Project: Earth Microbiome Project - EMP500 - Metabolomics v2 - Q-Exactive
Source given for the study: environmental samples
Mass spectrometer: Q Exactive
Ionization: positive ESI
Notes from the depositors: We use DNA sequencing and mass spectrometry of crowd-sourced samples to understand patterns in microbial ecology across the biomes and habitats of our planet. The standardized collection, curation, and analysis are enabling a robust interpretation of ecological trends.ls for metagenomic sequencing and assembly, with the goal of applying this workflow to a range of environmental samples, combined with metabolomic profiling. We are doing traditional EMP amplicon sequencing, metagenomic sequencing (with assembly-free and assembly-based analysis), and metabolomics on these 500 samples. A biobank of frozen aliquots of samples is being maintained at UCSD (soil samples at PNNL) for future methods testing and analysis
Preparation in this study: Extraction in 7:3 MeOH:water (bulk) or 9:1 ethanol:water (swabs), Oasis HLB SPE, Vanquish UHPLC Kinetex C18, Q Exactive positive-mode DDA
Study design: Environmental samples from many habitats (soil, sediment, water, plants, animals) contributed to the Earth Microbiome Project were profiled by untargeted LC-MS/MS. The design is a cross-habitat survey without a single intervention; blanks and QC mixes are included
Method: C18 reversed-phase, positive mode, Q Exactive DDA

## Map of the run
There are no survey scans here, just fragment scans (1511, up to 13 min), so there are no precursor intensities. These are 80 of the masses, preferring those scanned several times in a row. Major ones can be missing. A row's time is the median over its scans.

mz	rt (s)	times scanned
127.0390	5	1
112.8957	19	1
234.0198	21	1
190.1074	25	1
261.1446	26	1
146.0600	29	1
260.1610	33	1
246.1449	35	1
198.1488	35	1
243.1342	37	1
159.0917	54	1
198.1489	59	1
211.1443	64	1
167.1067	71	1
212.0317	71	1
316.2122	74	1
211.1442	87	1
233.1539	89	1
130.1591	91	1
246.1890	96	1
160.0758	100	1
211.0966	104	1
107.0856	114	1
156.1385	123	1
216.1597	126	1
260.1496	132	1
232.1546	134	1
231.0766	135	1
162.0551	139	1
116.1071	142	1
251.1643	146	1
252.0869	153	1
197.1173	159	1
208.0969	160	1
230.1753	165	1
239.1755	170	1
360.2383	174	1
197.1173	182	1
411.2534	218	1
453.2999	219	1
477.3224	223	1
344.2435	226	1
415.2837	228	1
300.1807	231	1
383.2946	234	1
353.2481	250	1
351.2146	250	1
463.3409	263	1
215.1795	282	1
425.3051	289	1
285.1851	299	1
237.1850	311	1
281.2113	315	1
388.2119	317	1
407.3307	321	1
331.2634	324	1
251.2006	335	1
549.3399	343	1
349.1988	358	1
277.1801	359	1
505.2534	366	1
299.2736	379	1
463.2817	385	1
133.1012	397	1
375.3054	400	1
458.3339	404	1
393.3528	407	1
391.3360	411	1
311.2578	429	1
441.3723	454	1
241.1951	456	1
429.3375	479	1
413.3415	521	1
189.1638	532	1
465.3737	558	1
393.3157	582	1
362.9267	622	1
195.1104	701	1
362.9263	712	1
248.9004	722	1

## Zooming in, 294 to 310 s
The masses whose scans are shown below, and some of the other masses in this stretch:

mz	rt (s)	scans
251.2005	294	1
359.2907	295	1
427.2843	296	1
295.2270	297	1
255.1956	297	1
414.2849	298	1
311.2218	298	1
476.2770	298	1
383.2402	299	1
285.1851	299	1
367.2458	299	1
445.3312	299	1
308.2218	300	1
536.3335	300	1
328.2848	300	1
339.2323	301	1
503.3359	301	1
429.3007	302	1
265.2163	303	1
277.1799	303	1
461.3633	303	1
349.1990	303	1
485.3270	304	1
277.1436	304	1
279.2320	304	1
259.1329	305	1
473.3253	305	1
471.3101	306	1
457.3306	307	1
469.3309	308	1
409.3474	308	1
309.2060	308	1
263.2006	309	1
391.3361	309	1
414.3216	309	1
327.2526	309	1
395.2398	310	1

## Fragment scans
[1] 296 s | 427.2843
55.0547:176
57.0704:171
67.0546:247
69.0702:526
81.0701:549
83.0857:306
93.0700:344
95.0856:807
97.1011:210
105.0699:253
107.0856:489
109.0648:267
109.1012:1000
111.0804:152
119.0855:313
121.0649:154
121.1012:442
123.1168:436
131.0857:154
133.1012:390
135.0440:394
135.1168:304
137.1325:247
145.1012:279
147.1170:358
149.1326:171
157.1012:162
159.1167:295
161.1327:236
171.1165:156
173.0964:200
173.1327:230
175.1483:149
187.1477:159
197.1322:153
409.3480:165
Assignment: Best ion formula, uncertain: C27H39O4+. Estimated probability 0.77.
Peaks: 197.1322 = C15H17+; 187.1477 = C14H19+; 175.1483 = C13H19+; 173.1327 = C13H17+; 173.0964 = C12H13O+; 171.1165 = C13H15+; 157.1012 = C12H13+; 137.1325 = C10H17+; 135.0440 = C8H7O2+; 121.0649 = C8H9O+; 119.0855 = C9H11+; 111.0804 = C7H11O+; 109.1012 = C8H13+; 109.0648 = C7H9O+; 107.0856 = C8H11+; 105.0699 = C8H9+; 97.1011 = C7H13+; 95.0856 = C7H11+; 93.0700 = C7H9+; 83.0857 = C6H11+; 81.0701 = C6H9+; 69.0702 = C5H9+; 67.0546 = C5H7+; 57.0704 = C4H9+; 55.0547 = C4H7+

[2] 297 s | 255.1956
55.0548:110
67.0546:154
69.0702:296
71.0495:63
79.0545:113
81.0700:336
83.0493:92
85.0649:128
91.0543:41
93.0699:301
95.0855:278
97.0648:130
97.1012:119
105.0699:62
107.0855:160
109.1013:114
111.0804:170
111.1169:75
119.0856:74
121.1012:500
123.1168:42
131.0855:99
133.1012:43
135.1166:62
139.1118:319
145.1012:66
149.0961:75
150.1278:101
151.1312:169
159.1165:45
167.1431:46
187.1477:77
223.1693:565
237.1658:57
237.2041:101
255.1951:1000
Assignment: Ion formula C15H27O3+; adduct and structure open. Estimated probability 1.00.
Candidates, with the chance of each: 6-Acetoxydihydrotheaspirane, CC(=O)OC1(C)CCCC(C)(C)C12CCC(C)O2 as [M+H]+: 19%; Pentadecanedioic acid, O=C(O)CCCCCCCCCCCCCC(=O)O as [M+H-H2O]+: 6%; 14-methoxy-14-oxotetradecanoic acid, COC(=O)CCCCCCCCCCCCC(=O)O as [M+H-H2O]+: 4%; 10-O-butyl 1-O-methyl decanedioate, CCCCOC(=O)CCCCCCCCC(=O)OC as [M+H-H2O]+: 3%; none of these: 68%
Peaks: 255.1951 = C15H27O3+ (precursor); 223.1693 = C14H23O2+; 187.1477 = C14H19+; 167.1431 = C11H19O+; 139.1118 = C9H15O+; 119.0856 = C9H11+; 111.1169 = C8H15+; 111.0804 = C7H11O+; 109.1013 = C8H13+; 107.0855 = C8H11+; 105.0699 = C8H9+; 97.1012 = C7H13+; 97.0648 = C6H9O+; 95.0855 = C7H11+; 93.0699 = C7H9+; 91.0543 = C7H7+; 85.0649 = C5H9O+; 83.0493 = C5H7O+; 81.0700 = C6H9+; 79.0545 = C6H7+; 71.0495 = C4H7O+; 69.0702 = C5H9+; 67.0546 = C5H7+; 55.0548 = C4H7+

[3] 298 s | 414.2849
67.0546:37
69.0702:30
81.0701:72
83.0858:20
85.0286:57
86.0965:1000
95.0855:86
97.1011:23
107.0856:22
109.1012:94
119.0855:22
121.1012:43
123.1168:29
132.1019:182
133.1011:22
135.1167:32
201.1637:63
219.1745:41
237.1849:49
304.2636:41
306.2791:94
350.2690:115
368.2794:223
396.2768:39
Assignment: Likely formula C22H39NO6 ([M+H]+, ion C22H40NO6+). Estimated probability 0.95.
Peaks: 368.2794 = C21H38NO4+; 350.2690 = C21H36NO3+; 306.2791 = C20H36NO+; 304.2636 = C20H34NO+; 237.1849 = C15H25O2+; 219.1745 = C15H23O+; 201.1637 = C15H21+; 132.1019 = C6H14NO2+; 109.1012 = C8H13+; 95.0855 = C7H11+; 86.0965 = C5H12N+; 85.0286 = C4H5O2+; 81.0701 = C6H9+

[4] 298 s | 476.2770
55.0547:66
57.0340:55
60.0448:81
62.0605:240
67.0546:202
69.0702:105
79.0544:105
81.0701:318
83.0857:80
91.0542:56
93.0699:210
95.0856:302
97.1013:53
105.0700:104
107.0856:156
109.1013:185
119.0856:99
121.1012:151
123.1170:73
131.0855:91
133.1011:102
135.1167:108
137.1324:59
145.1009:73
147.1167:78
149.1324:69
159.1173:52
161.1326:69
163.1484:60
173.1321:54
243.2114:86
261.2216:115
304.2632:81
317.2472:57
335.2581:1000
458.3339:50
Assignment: Lipid: LPE 18:3 (C23H42NO7P, [M+H]+).
Peaks: 335.2581 = C21H35O3+; 317.2472 = C21H33O2+; 304.2632 = C20H34NO+; 261.2216 = C18H29O+; 243.2114 = C18H27+; 173.1321 = C13H17+; 163.1484 = C12H19+; 137.1324 = C10H17+; 119.0856 = C9H11+; 109.1013 = C8H13+; 107.0856 = C8H11+; 105.0700 = C8H9+; 97.1013 = C7H13+; 95.0856 = C7H11+; 93.0699 = C7H9+; 91.0542 = C7H7+; 83.0857 = C6H11+; 81.0701 = C6H9+; 79.0544 = C6H7+; 69.0702 = C5H9+; 67.0546 = C5H7+; 62.0605 = C2H8NO+; 60.0448 = C2H6NO+; 57.0340 = C3H5O+; 55.0547 = C4H7+

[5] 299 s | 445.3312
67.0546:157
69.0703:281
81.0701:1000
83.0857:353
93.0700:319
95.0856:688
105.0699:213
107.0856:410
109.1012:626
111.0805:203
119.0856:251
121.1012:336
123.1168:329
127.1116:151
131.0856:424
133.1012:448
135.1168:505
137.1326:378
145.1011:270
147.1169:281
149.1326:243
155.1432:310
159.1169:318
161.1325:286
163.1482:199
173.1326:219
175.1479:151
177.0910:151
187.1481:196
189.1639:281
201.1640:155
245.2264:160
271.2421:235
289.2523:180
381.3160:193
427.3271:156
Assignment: Ion formula C28H45O4+; adduct and structure open. Estimated probability 1.00.
Peaks: 381.3160 = C27H41O+; 289.2523 = C20H33O+; 271.2421 = C20H31+; 245.2264 = C18H29+; 201.1640 = C15H21+; 189.1639 = C14H21+; 187.1481 = C14H19+; 177.0910 = C11H13O2+; 175.1479 = C13H19+; 173.1326 = C13H17+; 163.1482 = C12H19+; 155.1432 = C10H19O+; 137.1326 = C10H17+; 127.1116 = C8H15O+; 119.0856 = C9H11+; 111.0805 = C7H11O+; 109.1012 = C8H13+; 107.0856 = C8H11+; 105.0699 = C8H9+; 95.0856 = C7H11+; 93.0700 = C7H9+; 83.0857 = C6H11+; 81.0701 = C6H9+; 69.0703 = C5H9+; 67.0546 = C5H7+

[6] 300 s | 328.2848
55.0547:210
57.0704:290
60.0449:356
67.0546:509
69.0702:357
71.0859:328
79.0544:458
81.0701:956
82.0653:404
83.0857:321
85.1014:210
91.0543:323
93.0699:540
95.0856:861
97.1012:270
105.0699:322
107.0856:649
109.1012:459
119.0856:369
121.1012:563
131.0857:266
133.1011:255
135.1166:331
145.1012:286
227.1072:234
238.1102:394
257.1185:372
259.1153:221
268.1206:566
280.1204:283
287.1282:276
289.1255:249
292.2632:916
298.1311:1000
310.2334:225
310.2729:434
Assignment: Likely formula C19H37NO3 ([M+H]+, ion C19H38NO3+). Estimated probability 0.85.
Peaks: 292.2632 = C19H34NO+; 119.0856 = C9H11+; 109.1012 = C8H13+; 107.0856 = C8H11+; 105.0699 = C8H9+; 97.1012 = C7H13+; 95.0856 = C7H11+; 93.0699 = C7H9+; 91.0543 = C7H7+; 85.1014 = C6H13+; 83.0857 = C6H11+; 82.0653 = C5H8N+; 81.0701 = C6H9+; 79.0544 = C6H7+; 71.0859 = C5H11+; 69.0702 = C5H9+; 67.0546 = C5H7+; 60.0449 = C2H6NO+; 57.0704 = C4H9+; 55.0547 = C4H7+

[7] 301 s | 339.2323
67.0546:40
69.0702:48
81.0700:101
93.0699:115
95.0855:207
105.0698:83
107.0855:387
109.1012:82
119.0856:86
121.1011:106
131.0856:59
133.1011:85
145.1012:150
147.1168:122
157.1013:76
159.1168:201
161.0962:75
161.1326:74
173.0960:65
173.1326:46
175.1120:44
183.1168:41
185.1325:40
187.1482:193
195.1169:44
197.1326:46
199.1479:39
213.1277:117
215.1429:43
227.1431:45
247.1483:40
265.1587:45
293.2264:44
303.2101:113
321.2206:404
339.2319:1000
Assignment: Best ion formula, uncertain: C23H31O2+. Estimated probability 0.83.
Candidates, with the chance of each: Rostafuroxin, CC12CCC(O)CC1CCC1C2CCC2(C)C(O)(c3ccoc3)CCC12O as [M+H-2H2O]+: 8%; Digitoxigenin, CC12CCC(O)CC1CCC1C2CCC2(C)C(C3=CC(=O)OC3)CCC12O as [M+H-2H2O]+: 5%; beta-Anhydroepidigitoxigenin, CC12CCC3C(CCC4CC(O)CCC43C)C1=CCC2C1=CC(=O)OC1 as [M+H-H2O]+: 4%; none of these: 83%
Peaks: 339.2319 = C23H31O2+ (precursor); 321.2206 = C23H29O+; 303.2101 = C23H27+; 293.2264 = C22H29+; 265.1587 = C19H21O+; 227.1431 = C16H19O+; 215.1429 = C15H19O+; 213.1277 = C15H17O+; 199.1479 = C15H19+; 197.1326 = C15H17+; 195.1169 = C15H15+; 187.1482 = C14H19+; 185.1325 = C14H17+; 183.1168 = C14H15+; 175.1120 = C12H15O+; 173.1326 = C13H17+; 173.0960 = C12H13O+; 161.0962 = C11H13O+; 157.1013 = C12H13+; 119.0856 = C9H11+; 109.1012 = C8H13+; 107.0855 = C8H11+; 105.0698 = C8H9+; 95.0855 = C7H11+; 93.0699 = C7H9+; 81.0700 = C6H9+; 69.0702 = C5H9+; 67.0546 = C5H7+

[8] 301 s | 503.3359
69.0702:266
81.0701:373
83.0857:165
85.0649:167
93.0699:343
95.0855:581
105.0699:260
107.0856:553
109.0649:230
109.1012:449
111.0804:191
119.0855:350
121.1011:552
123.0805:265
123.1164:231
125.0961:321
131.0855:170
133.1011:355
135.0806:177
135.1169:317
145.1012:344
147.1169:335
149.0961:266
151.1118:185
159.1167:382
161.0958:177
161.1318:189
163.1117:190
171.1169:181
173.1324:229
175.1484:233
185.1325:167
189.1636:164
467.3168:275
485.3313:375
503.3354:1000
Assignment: Ion formula C30H47O6+; adduct and structure open. Estimated probability 0.99.
Peaks: 503.3354 = C30H47O6+ (precursor); 467.3168 = C30H43O4+; 189.1636 = C14H21+; 185.1325 = C14H17+; 175.1484 = C13H19+; 173.1324 = C13H17+; 171.1169 = C13H15+; 163.1117 = C11H15O+; 161.0958 = C11H13O+; 151.1118 = C10H15O+; 149.0961 = C10H13O+; 135.0806 = C9H11O+; 125.0961 = C8H13O+; 123.0805 = C8H11O+; 119.0855 = C9H11+; 111.0804 = C7H11O+; 109.1012 = C8H13+; 109.0649 = C7H9O+; 107.0856 = C8H11+; 105.0699 = C8H9+; 95.0855 = C7H11+; 93.0699 = C7H9+; 85.0649 = C5H9O+; 83.0857 = C6H11+; 81.0701 = C6H9+; 69.0702 = C5H9+

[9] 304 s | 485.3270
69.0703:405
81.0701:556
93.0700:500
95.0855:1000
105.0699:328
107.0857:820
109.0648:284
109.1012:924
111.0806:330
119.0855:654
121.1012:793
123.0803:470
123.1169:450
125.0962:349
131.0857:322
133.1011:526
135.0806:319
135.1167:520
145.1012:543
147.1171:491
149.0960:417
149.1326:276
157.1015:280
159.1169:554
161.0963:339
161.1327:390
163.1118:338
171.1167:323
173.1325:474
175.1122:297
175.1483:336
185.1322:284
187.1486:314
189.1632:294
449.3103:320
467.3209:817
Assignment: Ranked ion formulas (unconfirmed): C30H45O5+ 0.67. Under C30H45O5+: assigned product ions: 189.1632 C14H21+, 187.1486 C14H19+, 185.1322 C14H17+, 175.1483 C13H19+, 175.1122 C12H15O+, 173.1325 C13H17+, 171.1167 C13H15+, 163.1118 C11H15O+, 161.0963 C11H13O+, 157.1015 C12H13+, 149.0960 C10H13O+, 135.0806 C9H11O+, 125.0962 C8H13O+, 123.0803 C8H11O+, 119.0855 C9H11+, 111.0806 C7H11O+, 109.1012 C8H13+, 109.0648 C7H9O+, 107.0857 C8H11+, 105.0699 C8H9+, 95.0855 C7H11+, 93.0700 C7H9+, 81.0701 C6H9+, 69.0703 C5H9+. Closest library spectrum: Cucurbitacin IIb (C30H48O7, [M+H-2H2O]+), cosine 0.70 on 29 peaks; too weak to name it.

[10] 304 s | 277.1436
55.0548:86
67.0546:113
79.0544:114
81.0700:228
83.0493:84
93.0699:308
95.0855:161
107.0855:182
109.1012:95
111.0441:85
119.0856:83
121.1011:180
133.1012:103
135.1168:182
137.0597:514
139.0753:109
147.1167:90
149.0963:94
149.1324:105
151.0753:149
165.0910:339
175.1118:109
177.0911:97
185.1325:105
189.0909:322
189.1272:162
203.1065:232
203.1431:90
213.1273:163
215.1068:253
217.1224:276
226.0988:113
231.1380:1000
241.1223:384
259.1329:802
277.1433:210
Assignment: Ion formula C16H21O4+; adduct and structure open. Estimated probability 0.99.
Candidates, with the chance of each: CC1=C(C)C(=O)C(CCC2(C)CCC(=O)O2)=C(C)C1=O as [M+H]+: 11%; CC(=CCC1=C(C)C(=O)C(C)=C(C)C1=O)CCC(=O)O as [M+H]+: 7%; Tocopheronic acid, CC1=C(C)C(=O)C(CCC(C)(O)CCC(=O)O)=C(C)C1=O as [M+H-H2O]+: 6%; none of these: 76%
Peaks: 277.1433 = C16H21O4+ (precursor); 259.1329 = C16H19O3+; 241.1223 = C16H17O2+; 231.1380 = C15H19O2+; 226.0988 = C15H14O2+•; 217.1224 = C14H17O2+; 215.1068 = C14H15O2+; 213.1273 = C15H17O+; 203.1431 = C14H19O+; 203.1065 = C13H15O2+; 189.1272 = C13H17O+; 189.0909 = C12H13O2+; 185.1325 = C14H17+; 177.0911 = C11H13O2+; 175.1118 = C12H15O+; 165.0910 = C10H13O2+; 151.0753 = C9H11O2+; 149.0963 = C10H13O+; 139.0753 = C8H11O2+; 137.0597 = C8H9O2+; 119.0856 = C9H11+; 111.0441 = C6H7O2+; 109.1012 = C8H13+; 107.0855 = C8H11+; 95.0855 = C7H11+; 93.0699 = C7H9+; 83.0493 = C5H7O+; 81.0700 = C6H9+; 79.0544 = C6H7+; 67.0546 = C5H7+; 55.0548 = C4H7+

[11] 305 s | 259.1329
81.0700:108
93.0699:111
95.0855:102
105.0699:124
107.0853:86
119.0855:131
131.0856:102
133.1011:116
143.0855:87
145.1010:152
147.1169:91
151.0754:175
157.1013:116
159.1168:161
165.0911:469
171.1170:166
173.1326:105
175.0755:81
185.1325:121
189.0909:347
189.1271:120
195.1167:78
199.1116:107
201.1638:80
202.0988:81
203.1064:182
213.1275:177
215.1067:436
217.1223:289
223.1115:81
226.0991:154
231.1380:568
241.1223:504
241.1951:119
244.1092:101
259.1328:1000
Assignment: Ion formula C16H19O3+; adduct and structure open. Estimated probability 1.00.
Peaks: 259.1328 = C16H19O3+ (precursor); 244.1092 = C15H16O3+•; 241.1223 = C16H17O2+; 231.1380 = C15H19O2+; 226.0991 = C15H14O2+•; 223.1115 = C16H15O+; 217.1223 = C14H17O2+; 215.1067 = C14H15O2+; 213.1275 = C15H17O+; 203.1064 = C13H15O2+; 202.0988 = C13H14O2+•; 199.1116 = C14H15O+; 195.1167 = C15H15+; 189.1271 = C13H17O+; 189.0909 = C12H13O2+; 185.1325 = C14H17+; 175.0755 = C11H11O2+; 173.1326 = C13H17+; 171.1170 = C13H15+; 165.0911 = C10H13O2+; 157.1013 = C12H13+; 151.0754 = C9H11O2+; 143.0855 = C11H11+; 119.0855 = C9H11+; 107.0853 = C8H11+; 105.0699 = C8H9+; 95.0855 = C7H11+; 93.0699 = C7H9+; 81.0700 = C6H9+

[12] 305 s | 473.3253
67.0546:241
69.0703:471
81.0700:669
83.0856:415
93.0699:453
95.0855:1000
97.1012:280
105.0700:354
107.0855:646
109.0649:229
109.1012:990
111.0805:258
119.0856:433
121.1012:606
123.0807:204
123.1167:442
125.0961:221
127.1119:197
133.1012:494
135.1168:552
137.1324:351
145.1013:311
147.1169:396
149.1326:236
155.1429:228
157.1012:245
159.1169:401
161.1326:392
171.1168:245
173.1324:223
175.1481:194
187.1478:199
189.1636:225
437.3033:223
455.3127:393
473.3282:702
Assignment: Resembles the [M+H-H2O]+ spectrum of alisol A 24-acetate (CC(=O)OC(C(O)CC(C)C1=C2CC(O)C3C4(C)CCC(=O)C(C)(C)C4CCC3(C)C2(C)CC1)C(C)(C)O, m/z 515.3731); the precursor differs by -C3H6. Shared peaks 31, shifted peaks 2. Ion formula C29H45O5+. The scaffold is a hypothesis.
Peaks: 473.3282 = C29H45O5+ (precursor); 189.1636 = C14H21+; 187.1478 = C14H19+; 175.1481 = C13H19+; 173.1324 = C13H17+; 171.1168 = C13H15+; 157.1012 = C12H13+; 125.0961 = C8H13O+; 123.0807 = C8H11O+; 119.0856 = C9H11+; 111.0805 = C7H11O+; 109.1012 = C8H13+; 109.0649 = C7H9O+; 107.0855 = C8H11+; 105.0700 = C8H9+; 95.0855 = C7H11+; 93.0699 = C7H9+; 81.0700 = C6H9+; 69.0703 = C5H9+; 67.0546 = C5H7+

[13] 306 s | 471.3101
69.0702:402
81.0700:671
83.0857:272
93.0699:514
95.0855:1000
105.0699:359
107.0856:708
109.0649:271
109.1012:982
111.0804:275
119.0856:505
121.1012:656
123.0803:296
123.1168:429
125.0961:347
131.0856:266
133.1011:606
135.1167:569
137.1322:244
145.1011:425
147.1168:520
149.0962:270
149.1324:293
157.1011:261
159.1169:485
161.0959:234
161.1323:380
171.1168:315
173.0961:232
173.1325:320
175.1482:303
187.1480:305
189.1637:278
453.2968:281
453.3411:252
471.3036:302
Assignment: Best ion formula, uncertain: C29H43O5+. Estimated probability 0.50.
Peaks: 189.1637 = C14H21+; 187.1480 = C14H19+; 175.1482 = C13H19+; 173.1325 = C13H17+; 173.0961 = C12H13O+; 171.1168 = C13H15+; 161.0959 = C11H13O+; 157.1011 = C12H13+; 149.0962 = C10H13O+; 137.1322 = C10H17+; 125.0961 = C8H13O+; 123.0803 = C8H11O+; 119.0856 = C9H11+; 111.0804 = C7H11O+; 109.1012 = C8H13+; 109.0649 = C7H9O+; 107.0856 = C8H11+; 105.0699 = C8H9+; 95.0855 = C7H11+; 93.0699 = C7H9+; 83.0857 = C6H11+; 81.0700 = C6H9+; 69.0702 = C5H9+

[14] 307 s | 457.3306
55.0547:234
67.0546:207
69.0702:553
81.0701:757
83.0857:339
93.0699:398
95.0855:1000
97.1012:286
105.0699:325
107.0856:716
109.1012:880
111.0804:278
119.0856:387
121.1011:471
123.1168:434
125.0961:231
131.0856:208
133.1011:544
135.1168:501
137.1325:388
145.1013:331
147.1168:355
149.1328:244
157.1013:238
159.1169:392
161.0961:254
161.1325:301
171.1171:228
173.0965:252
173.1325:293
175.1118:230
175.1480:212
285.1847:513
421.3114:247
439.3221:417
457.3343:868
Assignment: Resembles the [M+H]+ spectrum of Ergosterol peroxide (CC(C)C(C)C=CC(C)C1CCC2C1(C)CCC1C23C=CC2(CC(O)CCC12C)OO3, m/z 429.3363); the precursor differs by +CO. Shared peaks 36, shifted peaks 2. So [M+H]+ of C29H44O4. The scaffold is a hypothesis.
Peaks: 457.3343 = C29H45O4+ (precursor); 439.3221 = C29H43O3+; 421.3114 = C29H41O2+; 175.1480 = C13H19+; 175.1118 = C12H15O+; 173.1325 = C13H17+; 173.0965 = C12H13O+; 171.1171 = C13H15+; 161.0961 = C11H13O+; 157.1013 = C12H13+; 137.1325 = C10H17+; 125.0961 = C8H13O+; 119.0856 = C9H11+; 111.0804 = C7H11O+; 109.1012 = C8H13+; 107.0856 = C8H11+; 105.0699 = C8H9+; 97.1012 = C7H13+; 95.0855 = C7H11+; 93.0699 = C7H9+; 83.0857 = C6H11+; 81.0701 = C6H9+; 69.0702 = C5H9+; 67.0546 = C5H7+; 55.0547 = C4H7+

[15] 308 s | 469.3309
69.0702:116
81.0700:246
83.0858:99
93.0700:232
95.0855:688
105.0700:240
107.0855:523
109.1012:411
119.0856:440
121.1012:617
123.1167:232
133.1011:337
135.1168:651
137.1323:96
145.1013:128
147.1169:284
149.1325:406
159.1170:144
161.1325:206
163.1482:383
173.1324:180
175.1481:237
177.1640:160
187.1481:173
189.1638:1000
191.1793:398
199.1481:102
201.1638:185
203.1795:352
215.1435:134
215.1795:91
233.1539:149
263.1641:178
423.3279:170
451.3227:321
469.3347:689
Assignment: Level 3: C30H44O4 | [M+H]+ | C1C2=C3CC(=O)C4C5(C)CCC(=O)C(C)(C)C5CCC4(C)C3(C)CCC2(C)CCC1(C)C(=O)O or isomer.
Peaks: 469.3347 = C30H45O4+ (precursor); 215.1435 = C15H19O+; 199.1481 = C15H19+; 189.1638 = C14H21+; 187.1481 = C14H19+; 177.1640 = C13H21+; 175.1481 = C13H19+; 173.1324 = C13H17+; 163.1482 = C12H19+; 119.0856 = C9H11+; 109.1012 = C8H13+; 107.0855 = C8H11+; 105.0700 = C8H9+; 95.0855 = C7H11+; 93.0700 = C7H9+; 81.0700 = C6H9+; 69.0702 = C5H9+

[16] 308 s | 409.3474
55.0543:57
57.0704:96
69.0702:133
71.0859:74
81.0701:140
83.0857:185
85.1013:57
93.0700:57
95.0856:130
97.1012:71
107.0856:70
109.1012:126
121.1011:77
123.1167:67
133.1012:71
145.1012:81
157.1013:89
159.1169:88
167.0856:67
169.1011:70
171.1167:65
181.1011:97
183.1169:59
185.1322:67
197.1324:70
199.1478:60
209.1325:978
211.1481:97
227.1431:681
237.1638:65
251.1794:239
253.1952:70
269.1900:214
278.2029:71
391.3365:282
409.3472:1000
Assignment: Ion formula C29H45O+; adduct and structure open. Estimated probability 1.00.
Peaks: 409.3472 = C29H45O+ (precursor); 391.3365 = C29H43+; 269.1900 = C19H25O+; 253.1952 = C19H25+; 251.1794 = C19H23+; 237.1638 = C18H21+; 227.1431 = C16H19O+; 211.1481 = C16H19+; 209.1325 = C16H17+; 199.1478 = C15H19+; 197.1324 = C15H17+; 185.1322 = C14H17+; 183.1169 = C14H15+; 181.1011 = C14H13+; 171.1167 = C13H15+; 169.1011 = C13H13+; 167.0856 = C13H11+; 157.1013 = C12H13+; 109.1012 = C8H13+; 107.0856 = C8H11+; 97.1012 = C7H13+; 95.0856 = C7H11+; 93.0700 = C7H9+; 85.1013 = C6H13+; 83.0857 = C6H11+; 81.0701 = C6H9+; 71.0859 = C5H11+; 69.0702 = C5H9+; 57.0704 = C4H9+; 55.0543 = C4H7+

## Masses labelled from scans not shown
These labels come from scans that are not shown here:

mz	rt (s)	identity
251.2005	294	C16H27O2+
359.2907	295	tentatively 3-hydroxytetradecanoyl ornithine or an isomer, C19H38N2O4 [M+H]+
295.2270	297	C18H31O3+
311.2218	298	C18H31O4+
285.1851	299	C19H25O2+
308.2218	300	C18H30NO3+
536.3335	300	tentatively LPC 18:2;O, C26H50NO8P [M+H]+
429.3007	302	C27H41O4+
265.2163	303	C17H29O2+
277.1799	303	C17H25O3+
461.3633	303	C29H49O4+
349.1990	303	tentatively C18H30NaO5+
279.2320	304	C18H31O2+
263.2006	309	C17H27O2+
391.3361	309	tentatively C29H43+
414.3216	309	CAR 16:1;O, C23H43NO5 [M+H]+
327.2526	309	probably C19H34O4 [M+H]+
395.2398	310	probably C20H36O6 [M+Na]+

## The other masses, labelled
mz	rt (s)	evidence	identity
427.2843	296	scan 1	tentatively C27H39O4+
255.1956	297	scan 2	C15H27O3+
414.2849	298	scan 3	probably C22H39NO6 [M+H]+
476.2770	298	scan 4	LPE 18:3, C23H42NO7P [M+H]+
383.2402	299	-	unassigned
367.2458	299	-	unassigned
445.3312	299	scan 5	C28H45O4+
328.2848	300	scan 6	probably C19H37NO3 [M+H]+
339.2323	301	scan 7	tentatively C23H31O2+
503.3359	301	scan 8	C30H47O6+
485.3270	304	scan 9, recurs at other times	unassigned (perhaps background, or a peak's tail)
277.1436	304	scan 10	C16H21O4+
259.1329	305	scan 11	C16H19O3+
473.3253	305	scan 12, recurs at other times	C29H45O5+ (perhaps background, or a peak's tail)
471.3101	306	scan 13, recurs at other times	tentatively C29H43O5+ (perhaps background, or a peak's tail)
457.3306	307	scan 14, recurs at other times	probably C29H44O4 [M+H]+ (perhaps background, or a peak's tail)
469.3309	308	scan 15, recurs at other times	tentatively CC1(C(=O)O)CCC2(C)CCC3(C)C(=C2C1)CC(=O)C1C2(C)CCC(=O)C(C)(C)C2CCC13C or an isomer, C30H44O4 [M+H]+ (perhaps background, or a peak's tail)
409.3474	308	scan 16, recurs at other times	C29H45O+ (perhaps background, or a peak's tail)
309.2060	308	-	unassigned